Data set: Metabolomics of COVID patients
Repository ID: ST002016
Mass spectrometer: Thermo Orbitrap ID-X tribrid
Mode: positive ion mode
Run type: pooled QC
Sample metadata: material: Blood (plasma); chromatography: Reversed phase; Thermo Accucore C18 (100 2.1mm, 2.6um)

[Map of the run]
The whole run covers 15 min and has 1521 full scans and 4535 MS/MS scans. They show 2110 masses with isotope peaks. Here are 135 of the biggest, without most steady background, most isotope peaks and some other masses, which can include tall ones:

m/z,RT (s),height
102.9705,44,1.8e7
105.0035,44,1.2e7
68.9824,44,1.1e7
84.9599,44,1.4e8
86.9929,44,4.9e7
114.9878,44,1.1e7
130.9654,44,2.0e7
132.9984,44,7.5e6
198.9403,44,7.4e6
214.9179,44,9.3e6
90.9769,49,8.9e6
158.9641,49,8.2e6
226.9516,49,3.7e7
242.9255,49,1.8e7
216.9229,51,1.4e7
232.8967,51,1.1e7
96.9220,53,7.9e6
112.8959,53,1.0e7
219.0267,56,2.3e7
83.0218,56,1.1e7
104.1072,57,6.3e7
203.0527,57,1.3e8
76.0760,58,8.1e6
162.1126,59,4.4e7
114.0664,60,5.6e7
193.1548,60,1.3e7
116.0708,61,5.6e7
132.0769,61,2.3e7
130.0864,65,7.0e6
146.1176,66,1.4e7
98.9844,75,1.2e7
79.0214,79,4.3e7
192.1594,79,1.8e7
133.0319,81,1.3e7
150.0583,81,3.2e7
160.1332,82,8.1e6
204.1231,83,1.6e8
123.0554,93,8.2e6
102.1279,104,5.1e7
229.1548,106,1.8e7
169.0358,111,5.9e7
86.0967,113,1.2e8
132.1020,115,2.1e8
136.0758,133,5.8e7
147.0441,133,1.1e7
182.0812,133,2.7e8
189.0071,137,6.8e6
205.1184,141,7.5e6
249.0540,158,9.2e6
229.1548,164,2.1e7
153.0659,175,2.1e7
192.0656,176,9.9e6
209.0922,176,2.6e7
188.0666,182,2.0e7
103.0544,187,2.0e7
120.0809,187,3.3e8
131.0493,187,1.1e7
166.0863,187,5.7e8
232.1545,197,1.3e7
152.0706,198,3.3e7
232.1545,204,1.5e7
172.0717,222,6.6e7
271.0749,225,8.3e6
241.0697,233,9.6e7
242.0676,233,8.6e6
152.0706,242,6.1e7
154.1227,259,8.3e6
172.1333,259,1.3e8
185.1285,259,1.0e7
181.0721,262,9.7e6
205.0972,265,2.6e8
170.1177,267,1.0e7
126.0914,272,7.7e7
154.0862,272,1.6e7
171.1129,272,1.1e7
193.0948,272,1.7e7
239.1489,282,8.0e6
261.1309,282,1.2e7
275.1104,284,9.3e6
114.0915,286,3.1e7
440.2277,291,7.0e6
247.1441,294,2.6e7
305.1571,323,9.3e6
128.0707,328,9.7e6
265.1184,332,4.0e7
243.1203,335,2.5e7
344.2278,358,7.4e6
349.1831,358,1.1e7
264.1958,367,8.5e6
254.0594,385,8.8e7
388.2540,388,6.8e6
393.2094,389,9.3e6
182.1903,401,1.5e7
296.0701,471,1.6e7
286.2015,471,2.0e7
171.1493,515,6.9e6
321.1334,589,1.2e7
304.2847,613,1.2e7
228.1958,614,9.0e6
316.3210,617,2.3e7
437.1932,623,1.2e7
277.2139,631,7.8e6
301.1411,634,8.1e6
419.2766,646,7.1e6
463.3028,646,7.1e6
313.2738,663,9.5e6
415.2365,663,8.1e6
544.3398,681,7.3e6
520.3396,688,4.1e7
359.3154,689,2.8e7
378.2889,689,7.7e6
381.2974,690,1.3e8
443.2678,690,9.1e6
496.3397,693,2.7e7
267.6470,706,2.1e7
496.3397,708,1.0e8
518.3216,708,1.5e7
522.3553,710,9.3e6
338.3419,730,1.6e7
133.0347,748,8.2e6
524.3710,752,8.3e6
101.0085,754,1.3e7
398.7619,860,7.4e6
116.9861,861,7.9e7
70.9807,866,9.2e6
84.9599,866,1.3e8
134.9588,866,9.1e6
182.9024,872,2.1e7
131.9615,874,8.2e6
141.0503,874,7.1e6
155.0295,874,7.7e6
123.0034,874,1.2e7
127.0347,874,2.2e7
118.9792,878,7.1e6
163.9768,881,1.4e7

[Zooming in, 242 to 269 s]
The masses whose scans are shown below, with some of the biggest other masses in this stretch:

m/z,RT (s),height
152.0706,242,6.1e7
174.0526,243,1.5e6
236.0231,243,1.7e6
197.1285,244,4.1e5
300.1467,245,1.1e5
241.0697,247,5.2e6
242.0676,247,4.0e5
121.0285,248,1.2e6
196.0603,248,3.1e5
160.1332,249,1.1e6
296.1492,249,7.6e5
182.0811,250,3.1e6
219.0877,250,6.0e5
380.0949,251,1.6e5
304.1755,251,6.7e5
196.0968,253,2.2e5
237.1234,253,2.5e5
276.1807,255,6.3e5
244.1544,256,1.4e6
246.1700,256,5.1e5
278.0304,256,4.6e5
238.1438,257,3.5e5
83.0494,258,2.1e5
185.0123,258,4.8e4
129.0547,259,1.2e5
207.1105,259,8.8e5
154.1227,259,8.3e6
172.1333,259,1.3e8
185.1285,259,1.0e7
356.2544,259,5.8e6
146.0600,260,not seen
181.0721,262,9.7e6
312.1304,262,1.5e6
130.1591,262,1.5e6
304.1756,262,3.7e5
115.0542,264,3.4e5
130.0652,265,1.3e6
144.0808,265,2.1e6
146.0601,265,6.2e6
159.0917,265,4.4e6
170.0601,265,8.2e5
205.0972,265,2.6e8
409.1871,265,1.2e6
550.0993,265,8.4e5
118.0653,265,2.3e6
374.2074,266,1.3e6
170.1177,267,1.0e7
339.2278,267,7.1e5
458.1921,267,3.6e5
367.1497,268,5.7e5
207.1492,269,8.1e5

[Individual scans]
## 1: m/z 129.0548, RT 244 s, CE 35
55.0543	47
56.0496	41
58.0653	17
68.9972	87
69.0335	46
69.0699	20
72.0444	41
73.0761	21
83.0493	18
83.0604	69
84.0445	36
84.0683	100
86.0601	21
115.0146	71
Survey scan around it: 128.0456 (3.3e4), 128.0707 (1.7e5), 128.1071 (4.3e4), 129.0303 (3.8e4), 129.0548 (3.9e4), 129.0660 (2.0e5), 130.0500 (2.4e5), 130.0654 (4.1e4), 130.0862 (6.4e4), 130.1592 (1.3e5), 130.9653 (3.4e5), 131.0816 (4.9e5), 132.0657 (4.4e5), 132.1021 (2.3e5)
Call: Mass differences fit C2H4O2 to 69.0335, C2H2O3 to 55.0543. Low-mass fragments fit 84.0445 C4H6NO+, 83.0604 C4H7N2+, 83.0493 C5H7O+, 72.0444 C3H6NO+, 69.0699 C5H9+, 69.0335 C4H5O+, 56.0496 C3H6N+, 55.0543 C4H7+. Often a marker: 84.0445 (glutamate or glutamine fragment); isomers are possible. The spectrum may be mixed.

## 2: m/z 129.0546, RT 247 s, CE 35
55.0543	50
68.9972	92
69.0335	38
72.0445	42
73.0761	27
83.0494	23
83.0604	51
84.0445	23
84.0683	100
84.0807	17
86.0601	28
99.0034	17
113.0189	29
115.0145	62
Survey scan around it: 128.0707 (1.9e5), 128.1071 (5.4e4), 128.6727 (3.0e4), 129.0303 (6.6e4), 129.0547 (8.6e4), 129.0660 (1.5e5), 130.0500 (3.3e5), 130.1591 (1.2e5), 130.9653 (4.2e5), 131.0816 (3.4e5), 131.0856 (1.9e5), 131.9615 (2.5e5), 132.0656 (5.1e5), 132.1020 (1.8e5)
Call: Mass differences fit C2H4O2 to 69.0335, C2H2O3 to 55.0543. Low-mass fragments fit 84.0445 C4H6NO+, 83.0604 C4H7N2+, 83.0494 C5H7O+, 72.0445 C3H6NO+, 69.0335 C4H5O+, 55.0543 C4H7+. Often a marker: 84.0445 (glutamate or glutamine fragment); isomers are possible. The spectrum may be mixed.

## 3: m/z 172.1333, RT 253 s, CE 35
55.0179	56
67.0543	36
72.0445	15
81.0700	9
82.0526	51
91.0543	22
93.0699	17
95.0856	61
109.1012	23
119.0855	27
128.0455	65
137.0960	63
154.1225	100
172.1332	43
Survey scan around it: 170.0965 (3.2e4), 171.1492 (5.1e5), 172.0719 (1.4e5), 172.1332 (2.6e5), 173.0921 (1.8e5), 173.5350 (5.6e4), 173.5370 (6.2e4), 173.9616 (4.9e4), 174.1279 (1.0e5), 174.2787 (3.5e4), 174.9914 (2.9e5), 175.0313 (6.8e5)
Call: Ion formula C9H18NO2+; adduct and structure open. Confidence 1.00. Likely class: Carboxylic acids and derivatives.
Peaks: 55.0179 = C3H3O+ (loss of C6H15NO); 67.0543 = C5H7+ (loss of C4H11NO2); 72.0445 = C3H6NO+ (loss of C6H12O); 81.0700 = C6H9+ (loss of C3H9NO2); 91.0543 = C7H7+; 93.0699 = C7H9+; 95.0856 = C7H11+ (loss of C2H7NO2); 109.1012 = C8H13+ (loss of CH5NO2); 119.0855 = C9H11+ (loss of 2 H2O + NH3); 137.0960 = C9H13O+ (loss of H2O + NH3); 154.1225 = C9H16NO+ (loss of H2O); 172.1332 = C9H18NO2+ precursor

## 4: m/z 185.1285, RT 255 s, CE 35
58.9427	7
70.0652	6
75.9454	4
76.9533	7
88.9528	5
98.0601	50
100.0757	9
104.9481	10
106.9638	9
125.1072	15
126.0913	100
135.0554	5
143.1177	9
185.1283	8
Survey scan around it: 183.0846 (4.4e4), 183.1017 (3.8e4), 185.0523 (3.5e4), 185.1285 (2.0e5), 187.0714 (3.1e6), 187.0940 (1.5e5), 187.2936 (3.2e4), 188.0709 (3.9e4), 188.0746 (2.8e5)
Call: [M+H]+ of C9H16N2O2, probably N-[3-(2-oxopyrrolidin-1-yl)propyl]acetamide, CC(=O)NCCCN1CCCC1=O. Confidence 0.75.
Peaks: 70.0652 = C4H8N+ pyrrolinium (proline/pyrrolidine immonium); 98.0601 = C5H8NO+ (loss of C4H9NO); 100.0757 = C5H10NO+ (loss of C4H7NO); 125.1072 = C7H13N2+ (loss of C2H4O2); 126.0913 = C7H12NO+ (piece *CCCN1CCCC1=O); 143.1177 = C7H15N2O+ (loss of C2H2O); 185.1283 = C9H17N2O2+ precursor
Candidates for C9H16N2O2 [M+H]+, with the chance of each: N-[3-(2-oxopyrrolidin-1-yl)propyl]acetamide, CC(=O)NCCCN1CCCC1=O (0.75); not listed (0.25)

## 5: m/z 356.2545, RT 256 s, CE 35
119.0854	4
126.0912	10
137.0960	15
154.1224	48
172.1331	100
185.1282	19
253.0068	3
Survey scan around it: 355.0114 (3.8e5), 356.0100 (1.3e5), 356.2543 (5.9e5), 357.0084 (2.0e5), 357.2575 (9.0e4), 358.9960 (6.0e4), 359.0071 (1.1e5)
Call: Tentative composition C18H34N3O4+. Another ion of the same compound would help confirm this. Confidence 0.81.
Peaks: 119.0854 = C9H11+; 126.0912 = C7H12NO+; 137.0960 = C9H13O+; 154.1224 = C9H16NO+; 172.1331 = C9H18NO2+ (loss of C9H16N2O2); 185.1282 = C9H17N2O2+ (loss of C9H17NO2)

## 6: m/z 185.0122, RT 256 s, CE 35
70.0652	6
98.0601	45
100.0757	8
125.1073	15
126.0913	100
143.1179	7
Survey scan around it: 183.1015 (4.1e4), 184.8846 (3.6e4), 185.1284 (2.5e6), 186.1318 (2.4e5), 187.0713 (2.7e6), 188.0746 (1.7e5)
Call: Unassigned. The spectrum may be mixed.

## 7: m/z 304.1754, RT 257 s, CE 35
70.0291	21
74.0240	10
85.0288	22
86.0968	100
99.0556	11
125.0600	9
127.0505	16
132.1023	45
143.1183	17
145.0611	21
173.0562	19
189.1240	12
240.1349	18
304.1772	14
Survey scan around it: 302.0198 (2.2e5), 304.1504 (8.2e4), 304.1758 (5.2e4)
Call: Tentatively the lipid CAR 7:1;O2 (C14H25NO6, [M+H]+). A better scan would help confirm this. Confidence 0.64. The spectrum may be mixed.
Peaks: 70.0291 = C3H4NO+; 74.0240 = C2H4NO2+; 85.0288 = C4H5O2+; 86.0968 = C5H12N+; 125.0600 = C7H9O2+ (loss of C7H17NO4); 132.1023 = C6H14NO2+ (loss of C8H12O4); 240.1349 = C13H20O4+•; 304.1772 = C14H26NO6+ precursor

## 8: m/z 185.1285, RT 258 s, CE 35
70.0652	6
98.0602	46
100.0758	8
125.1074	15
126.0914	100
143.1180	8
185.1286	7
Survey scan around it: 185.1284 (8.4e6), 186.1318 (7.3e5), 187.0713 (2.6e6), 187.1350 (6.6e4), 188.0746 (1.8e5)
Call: Elutes with scan 5, whose fragments include this mass, so it may be a piece broken off in the ion source. From this scan alone: Ion formula C9H17N2O2+; adduct and structure open. Confidence 1.00. Likely class: Pyrrolidines.
Peaks: 70.0652 = C4H8N+ (loss of C5H9NO2); 98.0602 = C5H8NO+ (loss of C4H9NO); 100.0758 = C5H10NO+ (loss of C4H7NO); 125.1074 = C7H13N2+ (loss of C2H4O2); 126.0914 = C7H12NO+ (loss of C2H5NO); 143.1180 = C7H15N2O+ (loss of C2H2O); 185.1286 = C9H17N2O2+ precursor

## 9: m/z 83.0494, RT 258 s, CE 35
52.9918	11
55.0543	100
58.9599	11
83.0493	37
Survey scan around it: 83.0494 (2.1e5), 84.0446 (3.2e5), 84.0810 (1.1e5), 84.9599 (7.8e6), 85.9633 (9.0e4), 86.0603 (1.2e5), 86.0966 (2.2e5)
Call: Likely formula C5H8O2 ([M+H-H2O]+, ion C5H7O+). A better scan would help confirm this. Confidence 0.80.
Peaks: 55.0543 = C4H7+ (loss of CO); 83.0493 = C5H7O+ precursor
Candidates for C5H8O2 [M+H-H2O]+, with the chance of each: 3,3-Dimethylacrylic acid, CC(C)=CC(=O)O (0.12); Tiglic acid, CC=C(C)C(=O)O (0.04); not listed (0.84)

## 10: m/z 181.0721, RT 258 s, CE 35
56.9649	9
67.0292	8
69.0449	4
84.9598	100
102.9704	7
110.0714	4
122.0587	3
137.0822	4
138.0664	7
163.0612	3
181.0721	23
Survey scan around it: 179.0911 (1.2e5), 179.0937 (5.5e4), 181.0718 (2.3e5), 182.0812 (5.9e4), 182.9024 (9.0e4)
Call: Ion formula C7H9N4O2+; adduct and structure open. Some main peaks are unassigned, so the spectrum may be mixed.

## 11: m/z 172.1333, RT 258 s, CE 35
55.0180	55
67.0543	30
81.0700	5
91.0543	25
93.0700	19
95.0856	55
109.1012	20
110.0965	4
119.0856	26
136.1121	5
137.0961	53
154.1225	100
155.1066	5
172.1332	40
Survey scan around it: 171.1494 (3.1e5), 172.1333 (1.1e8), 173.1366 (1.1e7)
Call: [M+H]+, C9H17NO2, NCC1(CC(=O)O)CCCCC1, gabapentin [level 2]. Belongs to Carboxylic acids and derivatives.
Peaks: 55.0180 = C3H3O+ (loss of C6H15NO); 67.0543 = C5H7+ (loss of C4H11NO2); 81.0700 = C6H9+ (loss of C3H9NO2); 91.0543 = C7H7+; 93.0700 = C7H9+; 95.0856 = C7H11+ (loss of C2H7NO2); 109.1012 = C8H13+ (loss of CH5NO2); 110.0965 = C7H12N+ (loss of C2H6O2); 119.0856 = C9H11+ (loss of 2 H2O + NH3); 136.1121 = C9H14N+ (loss of 2 H2O); 137.0961 = C9H13O+ (loss of H2O + NH3); 154.1225 = C9H16NO+ (loss of H2O); 155.1066 = C9H15O2+ (loss of NH3); 172.1332 = C9H18NO2+ precursor

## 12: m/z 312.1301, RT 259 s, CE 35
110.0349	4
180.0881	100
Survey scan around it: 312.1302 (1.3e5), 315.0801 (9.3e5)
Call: [M+H]+ of C12H17N5O5, probably N2,N2-Dimethylguanosine, CN(C)c1nc2c(ncn2C2OC(CO)C(O)C2O)c(=O)[nH]1. Confidence 0.86.
Peaks: 180.0881 = C7H10N5O+ (piece *n1cnc2c(=O)[nH]c(N(C)C)nc21)
Candidates for C12H17N5O5 [M+H]+, with the chance of each: N2,N2-Dimethylguanosine, CN(C)c1nc2c(ncn2C2OC(CO)C(O)C2O)c(=O)[nH]1 (0.86); not listed (0.14)

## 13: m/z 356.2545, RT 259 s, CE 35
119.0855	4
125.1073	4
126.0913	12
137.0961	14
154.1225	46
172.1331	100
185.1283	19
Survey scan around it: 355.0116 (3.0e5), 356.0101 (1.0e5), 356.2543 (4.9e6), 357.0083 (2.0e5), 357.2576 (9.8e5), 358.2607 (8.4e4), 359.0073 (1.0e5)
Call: Tentative composition C18H34N3O4+. Another ion of the same compound would help confirm this. Confidence 0.81.
Peaks: 126.0913 = C7H12NO+; 137.0961 = C9H13O+; 154.1225 = C9H16NO+; 172.1331 = C9H18NO2+ (loss of C9H16N2O2); 185.1283 = C9H17N2O2+ (loss of C9H17NO2)

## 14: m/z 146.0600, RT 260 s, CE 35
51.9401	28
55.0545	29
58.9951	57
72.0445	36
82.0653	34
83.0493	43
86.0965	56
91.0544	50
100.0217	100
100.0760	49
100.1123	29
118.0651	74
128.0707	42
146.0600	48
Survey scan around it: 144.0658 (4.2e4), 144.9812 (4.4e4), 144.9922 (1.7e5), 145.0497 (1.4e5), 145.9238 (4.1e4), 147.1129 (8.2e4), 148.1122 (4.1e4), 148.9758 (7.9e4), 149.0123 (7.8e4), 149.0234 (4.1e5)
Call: Tentative composition C9H8NO+. Some main peaks are unassigned, so the spectrum may be mixed.

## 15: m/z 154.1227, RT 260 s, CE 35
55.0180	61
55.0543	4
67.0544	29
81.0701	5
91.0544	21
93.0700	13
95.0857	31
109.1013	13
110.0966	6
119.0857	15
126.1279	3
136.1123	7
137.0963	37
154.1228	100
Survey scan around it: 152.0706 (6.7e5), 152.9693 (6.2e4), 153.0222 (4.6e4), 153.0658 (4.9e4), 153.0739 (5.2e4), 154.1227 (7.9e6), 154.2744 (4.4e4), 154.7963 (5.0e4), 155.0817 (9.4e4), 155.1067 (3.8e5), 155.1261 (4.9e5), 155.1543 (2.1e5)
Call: Comes out with scan 11, and the two masses fit one molecule, C9H17NO2, as [M+H]+ there and [M+H-H2O]+ here. The ion is then C9H16NO+.
Peaks: 55.0180 = C3H3O+ (loss of C6H13N); 55.0543 = C4H7+ (loss of C5H9NO); 67.0544 = C5H7+ (loss of C4H9NO); 81.0701 = C6H9+ (loss of C3H7NO); 91.0544 = C7H7+; 93.0700 = C7H9+ (loss of C2H7NO); 95.0857 = C7H11+ (loss of C2H5NO); 109.1013 = C8H13+ (loss of CH3NO); 110.0966 = C7H12N+ (loss of C2H4O); 119.0857 = C9H11+ (loss of H2O + NH3); 126.1279 = C8H16N+ (loss of CO); 136.1123 = C9H14N+ (loss of H2O); 137.0963 = C9H13O+ (loss of NH3); 154.1228 = C9H16NO+ precursor

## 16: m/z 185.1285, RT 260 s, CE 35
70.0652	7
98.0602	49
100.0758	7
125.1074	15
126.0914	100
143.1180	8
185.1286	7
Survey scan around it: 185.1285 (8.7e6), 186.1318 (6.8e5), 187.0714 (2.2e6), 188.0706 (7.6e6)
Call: Appears at about the same time as scan 5, whose fragments include this mass, so it may be a piece formed before the scan. Going by this scan only: Ion formula C9H17N2O2+; adduct and structure open. Confidence 1.00. Likely class: Pyrrolidines.
Peaks: 70.0652 = C4H8N+ (loss of C5H9NO2); 98.0602 = C5H8NO+ (loss of C4H9NO); 100.0758 = C5H10NO+ (loss of C4H7NO); 125.1074 = C7H13N2+ (loss of C2H4O2); 126.0914 = C7H12NO+ (loss of C2H5NO); 143.1180 = C7H15N2O+ (loss of C2H2O); 185.1286 = C9H17N2O2+ precursor

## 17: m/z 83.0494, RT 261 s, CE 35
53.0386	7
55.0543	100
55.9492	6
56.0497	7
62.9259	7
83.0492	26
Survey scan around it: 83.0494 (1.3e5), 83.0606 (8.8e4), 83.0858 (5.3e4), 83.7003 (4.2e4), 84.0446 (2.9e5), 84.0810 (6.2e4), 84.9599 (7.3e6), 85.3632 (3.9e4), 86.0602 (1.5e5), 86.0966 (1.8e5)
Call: Ion formula C5H7O+; adduct and structure open. Confidence 1.00.
Peaks: 53.0386 = C4H5+ (loss of CH2O); 55.0543 = C4H7+ (loss of CO); 83.0492 = C5H7O+ precursor

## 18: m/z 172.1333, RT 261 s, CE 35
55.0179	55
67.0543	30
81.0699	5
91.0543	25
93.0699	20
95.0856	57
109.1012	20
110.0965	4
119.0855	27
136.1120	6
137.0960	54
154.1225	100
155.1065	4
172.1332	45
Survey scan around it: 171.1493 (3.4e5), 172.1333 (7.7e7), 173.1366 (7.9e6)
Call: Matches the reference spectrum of gabapentin. Formula C9H17NO2, ion [M+H]+, structure NCC1(CC(=O)O)CCCCC1. Belongs to Organic acids and derivatives / Carboxylic acids and derivatives.
Peaks: 55.0179 = C3H3O+ (loss of C6H15NO); 67.0543 = C5H7+ (loss of C4H11NO2); 81.0699 = C6H9+ (loss of C3H9NO2); 91.0543 = C7H7+; 93.0699 = C7H9+; 95.0856 = C7H11+ (loss of C2H7NO2); 109.1012 = C8H13+ (loss of CH5NO2); 110.0965 = C7H12N+ (loss of C2H6O2); 119.0855 = C9H11+ (loss of 2 H2O + NH3); 136.1120 = C9H14N+ (loss of 2 H2O); 137.0960 = C9H13O+ (loss of H2O + NH3); 154.1225 = C9H16NO+ (loss of H2O); 155.1065 = C9H15O2+ (loss of NH3); 172.1332 = C9H18NO2+ precursor

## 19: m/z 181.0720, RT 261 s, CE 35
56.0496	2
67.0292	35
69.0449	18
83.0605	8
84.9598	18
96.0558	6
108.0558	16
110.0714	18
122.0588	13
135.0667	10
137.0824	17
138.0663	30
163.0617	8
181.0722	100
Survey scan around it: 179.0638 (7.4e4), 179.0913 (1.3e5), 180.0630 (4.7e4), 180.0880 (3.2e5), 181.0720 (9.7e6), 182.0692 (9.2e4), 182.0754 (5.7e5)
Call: Theobromine, C7H8N4O2, [M+H]+, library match (level 2). SMILES Cn1cnc2c1c(=O)[nH]c(=O)n2C.
Peaks: 56.0496 = C3H6N+ (loss of C4H3N3O2); 67.0292 = C3H3N2+ (loss of C4H6N2O2); 69.0449 = C3H5N2+ (loss of C4H4N2O2); 83.0605 = C4H7N2+ (loss of C3H2N2O2); 96.0558 = C4H6N3+ (loss of C3H3NO2); 108.0558 = C5H6N3+ (loss of C2H3NO2); 110.0714 = C5H8N3+ (loss of C2HNO2); 122.0588 = C5H6N4+•; 135.0667 = C6H7N4+ (loss of CH2O2); 137.0824 = C6H9N4+ (loss of CO2); 138.0663 = C6H8N3O+ (loss of HNCO); 163.0617 = C7H7N4O+ (loss of H2O); 181.0722 = C7H9N4O2+ precursor

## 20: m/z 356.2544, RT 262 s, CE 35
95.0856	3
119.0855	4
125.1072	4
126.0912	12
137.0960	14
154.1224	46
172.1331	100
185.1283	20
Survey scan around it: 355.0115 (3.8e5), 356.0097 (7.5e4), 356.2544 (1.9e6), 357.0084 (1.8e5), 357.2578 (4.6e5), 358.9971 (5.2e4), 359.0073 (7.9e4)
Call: Ion C18H34N3O4+; neutral C18H33N3O4, RDBE 4; structure open.
Peaks: 126.0912 = C7H12NO+; 137.0960 = C9H13O+; 154.1224 = C9H16NO+; 172.1331 = C9H18NO2+ (loss of C9H16N2O2); 185.1283 = C9H17N2O2+ (loss of C9H17NO2)

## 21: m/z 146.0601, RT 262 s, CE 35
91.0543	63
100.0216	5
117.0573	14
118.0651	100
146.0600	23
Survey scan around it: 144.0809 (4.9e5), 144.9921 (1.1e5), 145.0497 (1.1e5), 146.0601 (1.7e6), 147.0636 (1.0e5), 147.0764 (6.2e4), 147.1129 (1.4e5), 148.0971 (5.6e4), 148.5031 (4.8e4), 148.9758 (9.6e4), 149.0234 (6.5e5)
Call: Ion formula C9H8NO+; adduct and structure open. Confidence 1.00.
Peaks: 91.0543 = C7H7+ (loss of C2HNO); 117.0573 = C8H7N+•; 118.0651 = C8H8N+ (loss of CO); 146.0600 = C9H8NO+ precursor

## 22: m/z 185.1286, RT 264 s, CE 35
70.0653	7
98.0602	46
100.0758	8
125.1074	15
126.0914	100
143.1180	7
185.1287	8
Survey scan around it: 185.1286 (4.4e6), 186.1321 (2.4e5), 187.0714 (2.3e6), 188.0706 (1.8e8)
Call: Comes out with scan 5, which has this ion among its fragments, so it may be a piece formed before the scan. From this scan alone: Ion formula C9H17N2O2+; adduct and structure open. Confidence 1.00. Likely class: Pyrrolidines.
Peaks: 70.0653 = C4H8N+ (loss of C5H9NO2); 98.0602 = C5H8NO+ (loss of C4H9NO); 100.0758 = C5H10NO+ (loss of C4H7NO); 125.1074 = C7H13N2+ (loss of C2H4O2); 126.0914 = C7H12NO+ (loss of C2H5NO); 143.1180 = C7H15N2O+ (loss of C2H2O); 185.1287 = C9H17N2O2+ precursor

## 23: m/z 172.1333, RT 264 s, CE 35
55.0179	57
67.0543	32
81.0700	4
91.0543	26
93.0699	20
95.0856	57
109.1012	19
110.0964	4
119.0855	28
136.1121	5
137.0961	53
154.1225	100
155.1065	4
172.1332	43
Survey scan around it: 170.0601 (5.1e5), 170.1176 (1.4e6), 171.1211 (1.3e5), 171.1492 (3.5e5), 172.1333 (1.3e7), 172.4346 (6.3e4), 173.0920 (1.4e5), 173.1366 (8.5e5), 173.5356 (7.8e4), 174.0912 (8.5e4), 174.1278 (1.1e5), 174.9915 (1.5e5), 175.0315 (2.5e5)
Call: Putatively gabapentin (C9H17NO2, [M+H]+): NCC1(CC(=O)O)CCCCC1. Compound class: Organic acids and derivatives > Carboxylic acids and derivatives.
Peaks: 55.0179 = C3H3O+ (loss of C6H15NO); 67.0543 = C5H7+ (loss of C4H11NO2); 81.0700 = C6H9+ (loss of C3H9NO2); 91.0543 = C7H7+; 93.0699 = C7H9+; 95.0856 = C7H11+ (loss of C2H7NO2); 109.1012 = C8H13+ (loss of CH5NO2); 110.0964 = C7H12N+ (loss of C2H6O2); 119.0855 = C9H11+ (loss of 2 H2O + NH3); 136.1121 = C9H14N+ (loss of 2 H2O); 137.0961 = C9H13O+ (loss of H2O + NH3); 154.1225 = C9H16NO+ (loss of H2O); 155.1065 = C9H15O2+ (loss of NH3); 172.1332 = C9H18NO2+ precursor

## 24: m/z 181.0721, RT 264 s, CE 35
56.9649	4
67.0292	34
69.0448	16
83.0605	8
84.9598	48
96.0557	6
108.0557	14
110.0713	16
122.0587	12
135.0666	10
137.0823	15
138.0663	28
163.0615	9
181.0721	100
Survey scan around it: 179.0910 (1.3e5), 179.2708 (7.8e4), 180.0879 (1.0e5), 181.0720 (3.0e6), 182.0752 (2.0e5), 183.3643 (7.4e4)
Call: Ion formula C7H9N4O2+; adduct and structure open. Confidence 1.00. Likely class: Imidazopyrimidines.
Peaks: 67.0292 = C3H3N2+ (loss of C4H6N2O2); 69.0448 = C3H5N2+ (loss of C4H4N2O2); 83.0605 = C4H7N2+ (loss of C3H2N2O2); 96.0557 = C4H6N3+ (loss of C3H3NO2); 108.0557 = C5H6N3+ (loss of C2H3NO2); 110.0713 = C5H8N3+ (loss of C2HNO2); 122.0587 = C5H6N4+•; 135.0666 = C6H7N4+ (loss of CH2O2); 137.0823 = C6H9N4+ (loss of CO2); 138.0663 = C6H8N3O+ (loss of HNCO); 163.0615 = C7H7N4O+ (loss of H2O); 181.0721 = C7H9N4O2+ precursor

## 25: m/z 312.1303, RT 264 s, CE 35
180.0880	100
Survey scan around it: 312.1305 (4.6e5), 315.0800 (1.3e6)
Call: [M+H]+ of C12H17N5O5, probably N2,N2-Dimethylguanosine, CN(C)c1nc2c(ncn2C2OC(CO)C(O)C2O)c(=O)[nH]1. Confidence 0.87. Likely class: Purine nucleosides.
Peaks: 180.0880 = C7H10N5O+ (piece *n1cnc2c(=O)[nH]c(N(C)C)nc21)
Candidates for C12H17N5O5 [M+H]+, with the chance of each: N2,N2-Dimethylguanosine, CN(C)c1nc2c(ncn2C2OC(CO)C(O)C2O)c(=O)[nH]1 (0.87); not listed (0.13)

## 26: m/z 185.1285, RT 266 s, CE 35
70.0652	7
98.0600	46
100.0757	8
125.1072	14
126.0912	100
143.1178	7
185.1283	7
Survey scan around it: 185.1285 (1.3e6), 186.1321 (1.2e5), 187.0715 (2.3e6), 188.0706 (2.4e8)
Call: Elutes with scan 5, which has this ion among its fragments, so it may be a piece broken off in the ion source. From this scan alone: Ion formula C9H17N2O2+; adduct and structure open. Confidence 1.00. Likely class: Pyrrolidines.
Peaks: 70.0652 = C4H8N+ (loss of C5H9NO2); 98.0600 = C5H8NO+ (loss of C4H9NO); 100.0757 = C5H10NO+ (loss of C4H7NO); 125.1072 = C7H13N2+ (loss of C2H4O2); 126.0912 = C7H12NO+ (loss of C2H5NO); 143.1178 = C7H15N2O+ (loss of C2H2O); 185.1283 = C9H17N2O2+ precursor

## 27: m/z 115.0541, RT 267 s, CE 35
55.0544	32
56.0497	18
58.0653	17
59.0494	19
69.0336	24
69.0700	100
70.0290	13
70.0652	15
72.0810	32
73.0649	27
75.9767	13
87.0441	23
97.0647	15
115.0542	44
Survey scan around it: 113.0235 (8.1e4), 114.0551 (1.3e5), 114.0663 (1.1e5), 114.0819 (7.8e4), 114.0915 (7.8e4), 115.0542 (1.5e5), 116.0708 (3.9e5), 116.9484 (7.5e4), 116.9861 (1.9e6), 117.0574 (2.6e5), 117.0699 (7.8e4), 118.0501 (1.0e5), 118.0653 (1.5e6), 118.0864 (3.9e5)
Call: Unknown.

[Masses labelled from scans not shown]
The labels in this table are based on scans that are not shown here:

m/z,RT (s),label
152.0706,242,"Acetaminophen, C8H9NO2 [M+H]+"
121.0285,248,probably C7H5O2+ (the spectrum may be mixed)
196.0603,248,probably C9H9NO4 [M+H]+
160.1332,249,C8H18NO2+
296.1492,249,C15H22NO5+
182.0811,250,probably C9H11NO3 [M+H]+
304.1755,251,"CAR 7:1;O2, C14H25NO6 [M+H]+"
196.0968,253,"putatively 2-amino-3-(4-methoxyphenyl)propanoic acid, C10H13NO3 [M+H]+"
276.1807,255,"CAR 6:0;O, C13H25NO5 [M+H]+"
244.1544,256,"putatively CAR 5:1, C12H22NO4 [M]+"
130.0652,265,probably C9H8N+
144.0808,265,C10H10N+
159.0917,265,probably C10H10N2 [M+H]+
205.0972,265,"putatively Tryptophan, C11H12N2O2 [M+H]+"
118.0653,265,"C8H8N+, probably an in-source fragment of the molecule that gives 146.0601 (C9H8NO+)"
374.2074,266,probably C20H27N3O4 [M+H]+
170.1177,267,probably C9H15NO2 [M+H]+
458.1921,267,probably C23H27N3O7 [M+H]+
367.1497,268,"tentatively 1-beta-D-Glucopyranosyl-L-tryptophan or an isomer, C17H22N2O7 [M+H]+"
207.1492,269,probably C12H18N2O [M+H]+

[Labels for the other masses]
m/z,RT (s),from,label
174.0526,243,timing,probably [M+Na]+ of the molecule that gives 152.0706 (Acetaminophen)
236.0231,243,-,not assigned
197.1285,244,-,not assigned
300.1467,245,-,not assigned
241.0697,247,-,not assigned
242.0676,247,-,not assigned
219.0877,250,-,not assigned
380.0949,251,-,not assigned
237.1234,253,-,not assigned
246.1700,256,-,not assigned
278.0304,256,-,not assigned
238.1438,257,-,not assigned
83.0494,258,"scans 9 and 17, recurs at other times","probably C5H8O2 [M+H-H2O]+ (perhaps background, or a peak's tail)"
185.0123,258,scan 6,not assigned
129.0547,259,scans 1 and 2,not assigned
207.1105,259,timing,probably [M+Na]+ of the molecule that gives 185.1285 (likely N-[3-(2-oxopyrrolidin-1-yl)propyl]acetamide)
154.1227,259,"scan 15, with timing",probably [M+H-H2O]+ of the molecule that gives 172.1333 (putatively gabapentin)
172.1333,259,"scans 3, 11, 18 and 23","putatively gabapentin, C9H17NO2 [M+H]+"
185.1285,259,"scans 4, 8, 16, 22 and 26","likely N-[3-(2-oxopyrrolidin-1-yl)propyl]acetamide, C9H16N2O2 [M+H]+"
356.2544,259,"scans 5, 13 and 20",tentatively C18H34N3O4+
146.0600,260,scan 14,"tentatively C9H8NO+ (the spectrum may be mixed) (not in the survey scan, so doubtful)"
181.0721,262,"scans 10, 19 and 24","putatively Theobromine, C7H8N4O2 [M+H]+"
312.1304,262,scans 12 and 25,"likely N2,N2-Dimethylguanosine, C12H17N5O5 [M+H]+"
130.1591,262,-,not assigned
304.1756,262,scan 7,"tentatively CAR 7:1;O2, C14H25NO6 [M+H]+ (the spectrum may be mixed)"
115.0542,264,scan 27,not assigned
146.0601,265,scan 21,C9H8NO+
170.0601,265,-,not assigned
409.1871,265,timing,probably [2M+H]+ of the molecule that gives 205.0972 (putatively Tryptophan)
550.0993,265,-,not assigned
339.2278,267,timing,probably [2M+H]+ of the molecule that gives 170.1177 (C9H15NO2)

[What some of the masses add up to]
- At 242 s, 2 masses probably come from one molecule, Acetaminophen (C8H9NO2): 152.0706 [M+H]+ and 174.0526 [M+Na]+.
- At 259 s, 2 masses probably come from one molecule, putatively gabapentin (C9H17NO2): 172.1333 [M+H]+ and 154.1227 [M+H-H2O]+.
- At 259 s, 2 masses probably come from one molecule, likely N-[3-(2-oxopyrrolidin-1-yl)propyl]acetamide (C9H16N2O2): 185.1285 [M+H]+ and 207.1105 [M+Na]+.
- At 265 s, 2 masses probably come from one molecule, putatively Tryptophan (C11H12N2O2): 205.0972 [M+H]+ and 409.1871 [2M+H]+.
- At 267 s, 2 masses probably come from one molecule, C9H15NO2: 170.1177 [M+H]+ and 339.2278 [2M+H]+.